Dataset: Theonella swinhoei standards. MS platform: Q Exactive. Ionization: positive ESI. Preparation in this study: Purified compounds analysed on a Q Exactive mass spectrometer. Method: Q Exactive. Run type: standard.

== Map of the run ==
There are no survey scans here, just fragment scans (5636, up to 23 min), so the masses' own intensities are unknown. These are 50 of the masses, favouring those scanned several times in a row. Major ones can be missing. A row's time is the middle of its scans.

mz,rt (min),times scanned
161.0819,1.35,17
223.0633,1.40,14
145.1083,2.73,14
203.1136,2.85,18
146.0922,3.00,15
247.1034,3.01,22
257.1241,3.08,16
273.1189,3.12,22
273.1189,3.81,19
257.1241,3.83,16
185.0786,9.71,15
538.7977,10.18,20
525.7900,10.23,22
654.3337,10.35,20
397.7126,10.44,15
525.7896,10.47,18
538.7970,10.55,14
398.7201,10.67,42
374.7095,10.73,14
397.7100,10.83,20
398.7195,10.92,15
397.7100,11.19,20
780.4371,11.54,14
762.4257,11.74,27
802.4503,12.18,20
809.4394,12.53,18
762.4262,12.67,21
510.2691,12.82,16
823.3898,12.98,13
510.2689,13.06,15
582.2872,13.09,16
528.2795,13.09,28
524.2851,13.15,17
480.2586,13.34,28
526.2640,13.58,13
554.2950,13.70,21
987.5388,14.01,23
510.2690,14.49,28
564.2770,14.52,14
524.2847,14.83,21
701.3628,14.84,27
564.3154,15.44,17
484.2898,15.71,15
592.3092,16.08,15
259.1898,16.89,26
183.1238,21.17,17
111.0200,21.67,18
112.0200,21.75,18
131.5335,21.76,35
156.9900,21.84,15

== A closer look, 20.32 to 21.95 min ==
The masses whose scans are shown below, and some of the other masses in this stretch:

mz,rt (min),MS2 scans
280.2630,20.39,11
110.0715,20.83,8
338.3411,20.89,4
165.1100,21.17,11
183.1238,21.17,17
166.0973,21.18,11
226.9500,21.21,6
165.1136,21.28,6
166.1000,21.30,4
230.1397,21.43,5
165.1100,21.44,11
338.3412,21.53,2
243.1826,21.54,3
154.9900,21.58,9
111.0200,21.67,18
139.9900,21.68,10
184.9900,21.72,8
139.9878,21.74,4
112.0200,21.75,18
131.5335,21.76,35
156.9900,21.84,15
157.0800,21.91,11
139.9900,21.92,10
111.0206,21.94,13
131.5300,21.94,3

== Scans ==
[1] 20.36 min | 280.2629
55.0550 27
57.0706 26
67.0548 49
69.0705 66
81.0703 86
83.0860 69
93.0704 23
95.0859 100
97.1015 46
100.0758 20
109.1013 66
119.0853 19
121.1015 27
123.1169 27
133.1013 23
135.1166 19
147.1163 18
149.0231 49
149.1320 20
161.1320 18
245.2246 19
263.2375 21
A weak lead: FA 18:2 amide, C18H33NO, [M+H]+.
Annotated peaks: 55.0550: C4H7+; 57.0706: C4H9+; 67.0548: C5H7+; 69.0705: C5H9+; 81.0703: C6H9+; 83.0860: C6H11+; 93.0704: C7H9+; 95.0859: C7H11+; 97.1015: C7H13+; 100.0758: C5H10NO+; 109.1013: C8H13+; 119.0853: C9H11+; 121.1015: C9H13+; 123.1169: C9H15+; 133.1013: C10H13+; 135.1166: C10H15+; 147.1163: C11H15+; 149.1320: C11H17+; 263.2375: C18H31O+

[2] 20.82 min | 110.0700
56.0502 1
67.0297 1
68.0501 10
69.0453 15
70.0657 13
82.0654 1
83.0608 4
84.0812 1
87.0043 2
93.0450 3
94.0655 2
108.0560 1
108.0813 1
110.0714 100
Neutral losses: NH3 to 93.0450. Fragments with one fitting formula: 93.0450 C5H5N2+, 83.0608 C4H7N2+, 82.0654 C5H8N+, 69.0453 C3H5N2+, 68.0501 C4H6N+, 67.0297 C3H3N2+, 56.0502 C3H6N+.

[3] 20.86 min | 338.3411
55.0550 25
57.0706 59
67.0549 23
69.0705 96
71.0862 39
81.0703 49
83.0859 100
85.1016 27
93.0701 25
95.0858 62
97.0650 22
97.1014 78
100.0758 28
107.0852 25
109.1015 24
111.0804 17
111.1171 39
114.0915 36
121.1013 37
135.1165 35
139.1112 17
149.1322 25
Ion C22H44NO+, likely [M+H]+ of C22H43NO; structure open. Likely class: Fatty Acyls.
Annotated peaks: 55.0550: C4H7+; 57.0706: C4H9+; 67.0549: C5H7+; 69.0705: C5H9+; 71.0862: C5H11+; 81.0703: C6H9+; 83.0859: C6H11+; 85.1016: C6H13+; 93.0701: C7H9+; 95.0858: C7H11+; 97.0650: C6H9O+; 97.1014: C7H13+; 100.0758: C5H10NO+; 107.0852: C8H11+; 109.1015: C8H13+; 111.0804: C7H11O+; 111.1171: C8H15+; 114.0915: C6H12NO+; 121.1013: C9H13+; 135.1165: C10H15+; 139.1112: C9H15O+; 149.1322: C11H17+

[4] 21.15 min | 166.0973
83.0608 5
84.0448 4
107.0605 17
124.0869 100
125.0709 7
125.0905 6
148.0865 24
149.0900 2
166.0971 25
Ion C8H12N3O+, likely [M+H]+ of C8H11N3O; structure open.
Structure candidates for C8H11N3O [M+H]+, most likely first: N-(2,5-dimethylpyrimidin-4-yl)acetamide, CC(=O)Nc1nc(C)ncc1C (in silico), p=0.09; CC(=O)Nc1cnc(C)nc1C (in silico), p=0.04; CC(=O)Nc1nc(C)cnc1C (in silico), p=0.04; not listed, p=0.83
Annotated peaks: 83.0608: C4H7N2+; 107.0605: C6H7N2+; 124.0869: C6H10N3+; 125.0709: C6H9N2O+; 148.0865: C8H10N3+; 166.0971: precursor

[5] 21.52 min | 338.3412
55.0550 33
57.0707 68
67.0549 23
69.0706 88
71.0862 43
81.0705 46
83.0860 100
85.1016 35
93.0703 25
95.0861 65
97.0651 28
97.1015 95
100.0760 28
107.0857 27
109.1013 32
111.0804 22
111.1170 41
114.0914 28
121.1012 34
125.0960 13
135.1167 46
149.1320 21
Ion C22H44NO+, likely [M+H]+ of C22H43NO; structure open. Likely class: Fatty Acyls.
Annotated peaks: 55.0550: C4H7+; 57.0707: C4H9+; 67.0549: C5H7+; 69.0706: C5H9+; 71.0862: C5H11+; 81.0705: C6H9+; 83.0860: C6H11+; 85.1016: C6H13+; 93.0703: C7H9+; 95.0861: C7H11+; 97.0651: C6H9O+; 97.1015: C7H13+; 100.0760: C5H10NO+; 107.0857: C8H11+; 109.1013: C8H13+; 111.0804: C7H11O+; 111.1170: C8H15+; 114.0914: C6H12NO+; 121.1012: C9H13+; 125.0960: C8H13O+; 135.1167: C10H15+; 149.1320: C11H17+

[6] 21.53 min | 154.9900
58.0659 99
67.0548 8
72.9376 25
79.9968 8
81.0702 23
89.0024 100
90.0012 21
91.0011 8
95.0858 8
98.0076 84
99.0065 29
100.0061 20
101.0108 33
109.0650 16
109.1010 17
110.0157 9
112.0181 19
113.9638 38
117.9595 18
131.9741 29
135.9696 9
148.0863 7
Not annotated.

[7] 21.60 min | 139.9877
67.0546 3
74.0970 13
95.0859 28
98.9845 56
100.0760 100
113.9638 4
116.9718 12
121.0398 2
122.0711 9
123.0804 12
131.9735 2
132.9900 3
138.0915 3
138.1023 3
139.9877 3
Unknown.

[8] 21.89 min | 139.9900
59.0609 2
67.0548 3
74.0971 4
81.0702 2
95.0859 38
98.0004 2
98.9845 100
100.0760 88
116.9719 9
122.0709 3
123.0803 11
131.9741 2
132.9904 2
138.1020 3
No annotation.

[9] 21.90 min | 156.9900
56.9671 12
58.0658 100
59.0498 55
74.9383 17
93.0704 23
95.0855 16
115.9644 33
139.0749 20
No annotation.

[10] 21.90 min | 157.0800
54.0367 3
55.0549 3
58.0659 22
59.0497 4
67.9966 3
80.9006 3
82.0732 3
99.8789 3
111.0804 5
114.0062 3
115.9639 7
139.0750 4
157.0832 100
Fragments with one fitting formula: 58.0659 C3H8N+, 55.0549 C4H7+.

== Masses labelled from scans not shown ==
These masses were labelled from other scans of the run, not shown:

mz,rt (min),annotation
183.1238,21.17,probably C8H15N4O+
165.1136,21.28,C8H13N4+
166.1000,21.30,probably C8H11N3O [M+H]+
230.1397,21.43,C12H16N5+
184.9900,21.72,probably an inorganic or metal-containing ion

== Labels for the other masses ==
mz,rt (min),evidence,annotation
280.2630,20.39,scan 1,"tentatively FA 18:2 amide, C18H33NO [M+H]+"
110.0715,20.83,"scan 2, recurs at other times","unknown (perhaps background, or a peak's tail)"
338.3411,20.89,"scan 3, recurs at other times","probably C22H43NO [M+H]+ (perhaps background, or a peak's tail)"
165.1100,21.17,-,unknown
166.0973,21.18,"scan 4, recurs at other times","probably C8H11N3O [M+H]+ (perhaps background, or a peak's tail)"
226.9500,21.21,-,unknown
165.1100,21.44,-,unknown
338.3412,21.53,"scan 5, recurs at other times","probably C22H43NO [M+H]+ (perhaps background, or a peak's tail)"
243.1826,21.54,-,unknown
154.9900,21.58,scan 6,unknown
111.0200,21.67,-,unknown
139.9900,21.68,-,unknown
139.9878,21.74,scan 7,unknown
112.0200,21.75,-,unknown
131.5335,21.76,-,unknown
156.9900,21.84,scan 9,unknown
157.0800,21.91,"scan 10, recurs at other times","unknown (perhaps background, or a peak's tail)"
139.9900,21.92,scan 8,unknown
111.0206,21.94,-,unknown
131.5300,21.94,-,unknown